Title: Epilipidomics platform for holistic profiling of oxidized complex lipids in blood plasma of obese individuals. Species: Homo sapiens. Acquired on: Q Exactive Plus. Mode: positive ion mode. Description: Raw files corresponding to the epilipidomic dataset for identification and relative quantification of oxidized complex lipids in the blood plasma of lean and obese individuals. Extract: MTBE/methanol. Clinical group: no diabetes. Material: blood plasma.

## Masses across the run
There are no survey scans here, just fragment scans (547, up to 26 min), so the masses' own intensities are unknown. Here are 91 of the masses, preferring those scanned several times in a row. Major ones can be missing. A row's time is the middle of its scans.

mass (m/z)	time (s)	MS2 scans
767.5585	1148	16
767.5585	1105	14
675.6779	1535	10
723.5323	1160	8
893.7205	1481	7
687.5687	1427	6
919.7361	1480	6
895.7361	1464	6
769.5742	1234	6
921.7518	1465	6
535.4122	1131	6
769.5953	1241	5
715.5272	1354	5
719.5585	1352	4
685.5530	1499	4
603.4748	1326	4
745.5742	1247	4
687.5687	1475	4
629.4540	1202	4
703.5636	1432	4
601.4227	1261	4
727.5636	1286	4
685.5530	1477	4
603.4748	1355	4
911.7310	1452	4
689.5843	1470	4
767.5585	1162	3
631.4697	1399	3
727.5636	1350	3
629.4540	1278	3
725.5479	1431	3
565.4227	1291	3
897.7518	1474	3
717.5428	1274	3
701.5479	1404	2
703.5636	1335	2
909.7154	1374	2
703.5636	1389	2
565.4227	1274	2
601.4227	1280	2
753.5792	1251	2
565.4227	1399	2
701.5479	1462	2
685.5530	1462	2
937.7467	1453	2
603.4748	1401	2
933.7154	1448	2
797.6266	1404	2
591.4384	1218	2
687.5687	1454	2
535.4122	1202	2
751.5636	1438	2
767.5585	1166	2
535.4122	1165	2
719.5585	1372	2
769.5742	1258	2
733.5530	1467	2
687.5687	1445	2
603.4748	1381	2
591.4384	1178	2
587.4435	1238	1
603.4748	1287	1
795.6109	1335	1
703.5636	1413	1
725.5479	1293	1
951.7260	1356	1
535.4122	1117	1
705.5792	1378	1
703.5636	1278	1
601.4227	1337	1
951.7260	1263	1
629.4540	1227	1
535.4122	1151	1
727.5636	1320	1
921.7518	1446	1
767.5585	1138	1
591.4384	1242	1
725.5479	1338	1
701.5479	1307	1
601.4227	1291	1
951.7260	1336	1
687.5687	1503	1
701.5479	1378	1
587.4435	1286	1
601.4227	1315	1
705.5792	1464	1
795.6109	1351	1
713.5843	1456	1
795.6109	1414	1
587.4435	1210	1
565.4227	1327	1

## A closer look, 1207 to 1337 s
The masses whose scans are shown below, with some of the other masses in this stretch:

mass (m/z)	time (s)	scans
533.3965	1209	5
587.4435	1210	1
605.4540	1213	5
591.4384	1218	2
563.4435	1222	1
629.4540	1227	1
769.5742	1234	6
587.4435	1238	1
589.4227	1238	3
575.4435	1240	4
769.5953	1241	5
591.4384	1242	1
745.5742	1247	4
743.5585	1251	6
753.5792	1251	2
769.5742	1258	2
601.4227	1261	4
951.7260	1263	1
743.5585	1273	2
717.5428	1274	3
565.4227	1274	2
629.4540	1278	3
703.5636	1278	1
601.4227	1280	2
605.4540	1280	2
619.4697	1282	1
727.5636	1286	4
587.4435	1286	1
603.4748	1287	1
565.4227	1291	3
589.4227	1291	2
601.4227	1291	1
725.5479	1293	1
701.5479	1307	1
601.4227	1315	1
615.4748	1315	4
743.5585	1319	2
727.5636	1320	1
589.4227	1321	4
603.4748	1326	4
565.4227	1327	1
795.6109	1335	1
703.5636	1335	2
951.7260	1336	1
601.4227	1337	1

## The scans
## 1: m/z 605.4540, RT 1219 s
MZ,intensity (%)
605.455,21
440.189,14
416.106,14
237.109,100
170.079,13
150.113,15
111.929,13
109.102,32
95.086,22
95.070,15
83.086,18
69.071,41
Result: Small ions: 150.113 C6H16NO3+, 109.102 C8H13+, 95.086 C7H11+, 83.086 C6H11+.

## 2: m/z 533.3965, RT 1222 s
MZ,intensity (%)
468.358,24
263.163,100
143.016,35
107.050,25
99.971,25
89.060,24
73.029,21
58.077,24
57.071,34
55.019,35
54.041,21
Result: Small ions: 107.050 C7H7O+, 89.060 C4H9O2+, 73.029 C3H5O2+. Commonly read as 89.060 (polyethylene glycol unit), though other structures fit.

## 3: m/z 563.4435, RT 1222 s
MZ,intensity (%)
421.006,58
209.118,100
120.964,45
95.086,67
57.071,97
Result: Likely formula C36H60O3 ([M+Na]+, ion C36H60NaO3+). Estimated probability 0.73. Likely class: Steroids and steroid derivatives. This scan alone may not settle the call.
Peaks: 209.118 C12H17O3+; 95.086 C7H11+; 57.071 C4H9+
Structure candidates for C36H60O3 [M+Na]+, most likely first: CC(=O)CCCCCCC(=O)OC1CCC2(C)C(=CCC3C2CCC2(C)C(C(C)CCCC(C)C)CCC32)C1 0.12; CC(C)CCCC(C)C1CCC2C3CC=C4CC(OC(=O)CCCCCCCC=O)CCC4(C)C3CCC12C 0.11; none of these 0.77

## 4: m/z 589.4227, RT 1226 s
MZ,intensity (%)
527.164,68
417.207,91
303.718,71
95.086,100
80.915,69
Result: Tentative composition C32H62O7P+. This scan alone may not settle the call.

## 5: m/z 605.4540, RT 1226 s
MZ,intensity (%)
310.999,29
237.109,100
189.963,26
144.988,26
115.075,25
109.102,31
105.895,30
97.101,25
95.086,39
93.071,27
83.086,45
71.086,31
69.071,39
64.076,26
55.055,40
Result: Small ions: 109.102 C8H13+, 97.101 C7H13+, 95.086 C7H11+, 93.071 C7H9+, 83.086 C6H11+, 71.086 C5H11+.

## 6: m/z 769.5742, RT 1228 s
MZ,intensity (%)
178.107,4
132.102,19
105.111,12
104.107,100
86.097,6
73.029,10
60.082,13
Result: Small ions: 104.107 C5H14NO+, 86.097 C5H12N+, 73.029 C3H5O2+. Commonly read as 104.107 (choline), though other structures fit.

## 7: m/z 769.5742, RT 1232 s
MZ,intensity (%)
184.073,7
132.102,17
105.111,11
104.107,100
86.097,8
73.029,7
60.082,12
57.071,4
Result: Small ions: 104.107 C5H14NO+, 86.097 C5H12N+. Commonly read as 104.107 (choline), though other structures fit.

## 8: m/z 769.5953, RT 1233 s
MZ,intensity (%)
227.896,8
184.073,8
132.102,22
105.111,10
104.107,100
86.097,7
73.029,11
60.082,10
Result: Small ions: 104.107 C5H14NO+, 86.097 C5H12N+. Commonly read as 104.107 (choline), though other structures fit.

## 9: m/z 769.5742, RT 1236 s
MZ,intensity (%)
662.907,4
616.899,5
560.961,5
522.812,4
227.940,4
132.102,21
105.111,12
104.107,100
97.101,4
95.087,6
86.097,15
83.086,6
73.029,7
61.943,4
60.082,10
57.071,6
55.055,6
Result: Small ions: 132.102 C6H14NO2+, 104.107 C5H14NO+, 86.097 C5H12N+, 73.029 C3H5O2+. Commonly read as 104.107 (choline), though other structures fit.

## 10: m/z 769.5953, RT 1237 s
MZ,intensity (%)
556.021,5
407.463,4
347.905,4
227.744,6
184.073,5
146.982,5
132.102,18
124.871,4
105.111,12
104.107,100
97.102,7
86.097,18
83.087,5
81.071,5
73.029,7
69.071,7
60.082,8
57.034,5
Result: Small ions: 104.107 C5H14NO+, 97.102 C7H13+, 86.097 C5H12N+, 73.029 C3H5O2+. Commonly read as 104.107 (choline), though other structures fit.

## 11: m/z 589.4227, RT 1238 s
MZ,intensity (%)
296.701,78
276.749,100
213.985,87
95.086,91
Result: Tentative composition C32H62O7P+. This scan alone may not settle the call.

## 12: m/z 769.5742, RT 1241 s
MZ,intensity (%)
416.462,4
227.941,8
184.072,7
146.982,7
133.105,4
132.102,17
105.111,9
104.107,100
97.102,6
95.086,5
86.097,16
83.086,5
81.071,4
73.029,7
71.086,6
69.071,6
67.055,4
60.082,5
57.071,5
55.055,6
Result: Small ions: 132.102 C6H14NO2+, 104.107 C5H14NO+, 97.102 C7H13+, 86.097 C5H12N+, 69.071 C5H9+. Commonly read as 104.107 (choline), though other structures fit.

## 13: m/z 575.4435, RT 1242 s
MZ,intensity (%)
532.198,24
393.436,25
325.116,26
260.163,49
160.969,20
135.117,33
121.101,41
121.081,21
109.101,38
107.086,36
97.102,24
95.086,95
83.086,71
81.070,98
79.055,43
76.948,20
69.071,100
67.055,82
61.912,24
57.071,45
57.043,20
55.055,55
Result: Small ions: 135.117 C10H15+, 109.101 C8H13+, 107.086 C8H11+, 97.102 C7H13+, 95.086 C7H11+, 83.086 C6H11+, 81.070 C6H9+, 79.055 C6H7+.

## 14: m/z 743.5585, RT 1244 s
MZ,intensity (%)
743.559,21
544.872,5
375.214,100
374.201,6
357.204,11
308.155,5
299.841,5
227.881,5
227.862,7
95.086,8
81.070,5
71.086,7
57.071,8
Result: Small ions: 95.086 C7H11+, 81.070 C6H9+, 71.086 C5H11+.

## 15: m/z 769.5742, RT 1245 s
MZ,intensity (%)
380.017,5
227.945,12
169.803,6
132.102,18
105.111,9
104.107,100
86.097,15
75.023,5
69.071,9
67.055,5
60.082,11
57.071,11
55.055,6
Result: Small ions: 132.102 C6H14NO2+, 104.107 C5H14NO+, 86.097 C5H12N+. Commonly read as 104.107 (choline), 86.097 (leucine or isoleucine immonium), though other structures fit.

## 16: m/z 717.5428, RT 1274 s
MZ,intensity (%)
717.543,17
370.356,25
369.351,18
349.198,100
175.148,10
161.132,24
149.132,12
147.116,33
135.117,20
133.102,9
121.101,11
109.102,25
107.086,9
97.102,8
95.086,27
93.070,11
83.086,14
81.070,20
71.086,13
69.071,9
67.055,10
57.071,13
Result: Small ions: 135.117 C10H15+, 133.102 C10H13+, 121.101 C9H13+, 109.102 C8H13+, 107.086 C8H11+, 97.102 C7H13+, 95.086 C7H11+, 93.070 C7H9+, 83.086 C6H11+, 81.070 C6H9+, 71.086 C5H11+.

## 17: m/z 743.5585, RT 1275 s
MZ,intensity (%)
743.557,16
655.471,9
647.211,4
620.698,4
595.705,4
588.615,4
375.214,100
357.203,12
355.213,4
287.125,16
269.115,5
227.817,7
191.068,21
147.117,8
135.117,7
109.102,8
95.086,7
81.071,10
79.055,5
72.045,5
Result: Tentative composition C47H76NaO5+.

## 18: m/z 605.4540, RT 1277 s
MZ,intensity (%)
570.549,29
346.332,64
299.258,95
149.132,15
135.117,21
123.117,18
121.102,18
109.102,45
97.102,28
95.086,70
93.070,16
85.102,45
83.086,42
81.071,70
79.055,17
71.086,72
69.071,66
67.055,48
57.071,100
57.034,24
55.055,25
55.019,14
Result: Small ions: 123.117 C9H15+, 121.102 C9H13+, 109.102 C8H13+, 97.102 C7H13+, 95.086 C7H11+, 93.070 C7H9+, 85.102 C6H13+, 83.086 C6H11+, 81.071 C6H9+, 79.055 C6H7+.

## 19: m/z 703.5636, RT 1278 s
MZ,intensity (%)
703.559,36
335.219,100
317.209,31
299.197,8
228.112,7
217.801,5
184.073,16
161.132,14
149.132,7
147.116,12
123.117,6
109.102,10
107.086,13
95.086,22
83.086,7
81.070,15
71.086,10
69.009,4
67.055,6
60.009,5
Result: Tentative composition C45H76NaO4+.

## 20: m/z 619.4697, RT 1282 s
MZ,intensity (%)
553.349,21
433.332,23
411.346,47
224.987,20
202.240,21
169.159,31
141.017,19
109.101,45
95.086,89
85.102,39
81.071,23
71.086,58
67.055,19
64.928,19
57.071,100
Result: Small ions: 109.101 C8H13+, 95.086 C7H11+, 85.102 C6H13+, 81.071 C6H9+, 71.086 C5H11+.

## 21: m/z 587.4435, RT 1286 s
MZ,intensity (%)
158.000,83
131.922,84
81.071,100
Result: Tentative composition C33H64O6P+. This scan alone may not settle the call.

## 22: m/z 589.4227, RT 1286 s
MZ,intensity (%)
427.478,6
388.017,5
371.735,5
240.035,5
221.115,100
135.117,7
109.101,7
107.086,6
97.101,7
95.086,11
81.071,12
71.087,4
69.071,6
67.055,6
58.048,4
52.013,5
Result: Tentative composition C32H62O7P+. This scan alone may not settle the call. Some main peaks are unassigned, so the spectrum may be mixed.

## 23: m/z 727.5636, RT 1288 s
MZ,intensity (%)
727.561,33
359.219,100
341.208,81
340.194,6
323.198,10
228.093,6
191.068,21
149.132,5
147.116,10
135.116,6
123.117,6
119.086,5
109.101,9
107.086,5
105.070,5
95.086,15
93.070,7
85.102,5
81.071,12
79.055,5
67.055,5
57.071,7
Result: Tentative composition C47H76NaO4+.

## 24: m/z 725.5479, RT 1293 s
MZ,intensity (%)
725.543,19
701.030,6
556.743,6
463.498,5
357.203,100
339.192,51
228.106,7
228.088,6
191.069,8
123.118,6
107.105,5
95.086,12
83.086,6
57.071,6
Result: Small ions: 123.118 C9H15+, 95.086 C7H11+, 83.086 C6H11+.

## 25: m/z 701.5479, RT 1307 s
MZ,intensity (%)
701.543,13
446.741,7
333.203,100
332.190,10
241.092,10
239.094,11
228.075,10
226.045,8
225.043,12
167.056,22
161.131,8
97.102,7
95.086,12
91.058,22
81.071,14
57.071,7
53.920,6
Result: Small ions: 97.102 C7H13+, 95.086 C7H11+, 81.071 C6H9+.

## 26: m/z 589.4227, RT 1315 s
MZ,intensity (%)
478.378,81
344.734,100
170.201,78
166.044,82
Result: Tentative composition C32H62O7P+. This scan alone may not settle the call.

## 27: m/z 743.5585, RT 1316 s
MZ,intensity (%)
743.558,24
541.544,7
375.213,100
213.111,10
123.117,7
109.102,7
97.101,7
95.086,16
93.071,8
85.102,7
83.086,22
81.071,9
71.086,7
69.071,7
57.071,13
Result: Small ions: 123.117 C9H15+, 109.102 C8H13+, 97.101 C7H13+, 95.086 C7H11+, 85.102 C6H13+, 83.086 C6H11+.

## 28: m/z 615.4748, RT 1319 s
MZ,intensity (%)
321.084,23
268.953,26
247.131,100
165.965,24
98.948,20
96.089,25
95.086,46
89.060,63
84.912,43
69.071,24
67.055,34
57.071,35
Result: Small ions: 95.086 C7H11+, 89.060 C4H9O2+, 67.055 C5H7+. Commonly read as 89.060 (polyethylene glycol unit), though other structures fit.

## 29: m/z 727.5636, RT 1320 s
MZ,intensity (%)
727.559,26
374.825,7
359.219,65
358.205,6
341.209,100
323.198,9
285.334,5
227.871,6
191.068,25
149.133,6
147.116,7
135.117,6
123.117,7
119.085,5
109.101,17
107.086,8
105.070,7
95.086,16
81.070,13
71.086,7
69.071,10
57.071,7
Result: Tentative composition C47H76NaO4+.

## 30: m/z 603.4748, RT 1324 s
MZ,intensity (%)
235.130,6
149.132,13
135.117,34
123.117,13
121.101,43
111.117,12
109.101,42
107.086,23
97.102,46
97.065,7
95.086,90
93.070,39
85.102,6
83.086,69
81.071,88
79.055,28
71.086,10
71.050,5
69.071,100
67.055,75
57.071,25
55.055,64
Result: Small ions: 135.117 C10H15+, 123.117 C9H15+, 121.101 C9H13+, 111.117 C8H15+, 109.101 C8H13+, 107.086 C8H11+, 97.102 C7H13+, 97.065 C6H9O+, 95.086 C7H11+, 93.070 C7H9+, 85.102 C6H13+, 83.086 C6H11+, 81.071 C6H9+, 79.055 C6H7+, 71.086 C5H11+.

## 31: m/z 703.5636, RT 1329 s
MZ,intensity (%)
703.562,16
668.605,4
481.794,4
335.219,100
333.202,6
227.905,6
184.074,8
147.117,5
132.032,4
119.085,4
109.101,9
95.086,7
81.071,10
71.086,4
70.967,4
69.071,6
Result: Small ions: 109.101 C8H13+, 95.086 C7H11+, 81.071 C6H9+, 69.071 C5H9+.

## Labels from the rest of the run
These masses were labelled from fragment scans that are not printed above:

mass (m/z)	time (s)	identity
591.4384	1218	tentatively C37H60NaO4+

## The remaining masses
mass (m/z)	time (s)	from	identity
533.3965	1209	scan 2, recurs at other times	unknown (perhaps background, or a peak's tail)
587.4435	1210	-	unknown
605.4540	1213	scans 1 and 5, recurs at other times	unknown (perhaps background, or a peak's tail)
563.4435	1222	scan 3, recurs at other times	probably C36H60O3 [M+Na]+ (perhaps background, or a peak's tail)
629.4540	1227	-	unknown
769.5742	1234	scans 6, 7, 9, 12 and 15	unknown
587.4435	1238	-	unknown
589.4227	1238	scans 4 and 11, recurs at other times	tentatively C32H62O7P+ (perhaps background, or a peak's tail)
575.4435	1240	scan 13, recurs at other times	unknown (perhaps background, or a peak's tail)
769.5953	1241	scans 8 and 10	unknown
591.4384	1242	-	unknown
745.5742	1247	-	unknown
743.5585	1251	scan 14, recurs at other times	unknown (perhaps background, or a peak's tail)
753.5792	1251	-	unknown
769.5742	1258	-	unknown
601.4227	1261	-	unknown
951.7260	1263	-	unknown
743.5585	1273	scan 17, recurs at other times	tentatively C47H76NaO5+ (perhaps background, or a peak's tail)
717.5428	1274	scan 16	unknown
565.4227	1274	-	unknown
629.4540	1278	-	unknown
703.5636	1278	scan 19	tentatively C45H76NaO4+
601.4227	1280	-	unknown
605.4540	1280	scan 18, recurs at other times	unknown (perhaps background, or a peak's tail)
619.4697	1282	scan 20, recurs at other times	unknown (perhaps background, or a peak's tail)
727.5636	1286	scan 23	tentatively C47H76NaO4+
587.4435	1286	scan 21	tentatively C33H64O6P+
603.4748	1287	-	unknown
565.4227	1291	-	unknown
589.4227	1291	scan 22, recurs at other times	tentatively C32H62O7P+ (the spectrum may be mixed) (perhaps background, or a peak's tail)
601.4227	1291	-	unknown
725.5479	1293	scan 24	unknown
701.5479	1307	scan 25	unknown
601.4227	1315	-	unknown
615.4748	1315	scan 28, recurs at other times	unknown (perhaps background, or a peak's tail)
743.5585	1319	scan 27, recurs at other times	unknown (perhaps background, or a peak's tail)
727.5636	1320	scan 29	tentatively C47H76NaO4+
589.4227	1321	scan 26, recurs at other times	tentatively C32H62O7P+ (perhaps background, or a peak's tail)
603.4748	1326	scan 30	unknown
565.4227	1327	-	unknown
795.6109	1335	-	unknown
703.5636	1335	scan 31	unknown
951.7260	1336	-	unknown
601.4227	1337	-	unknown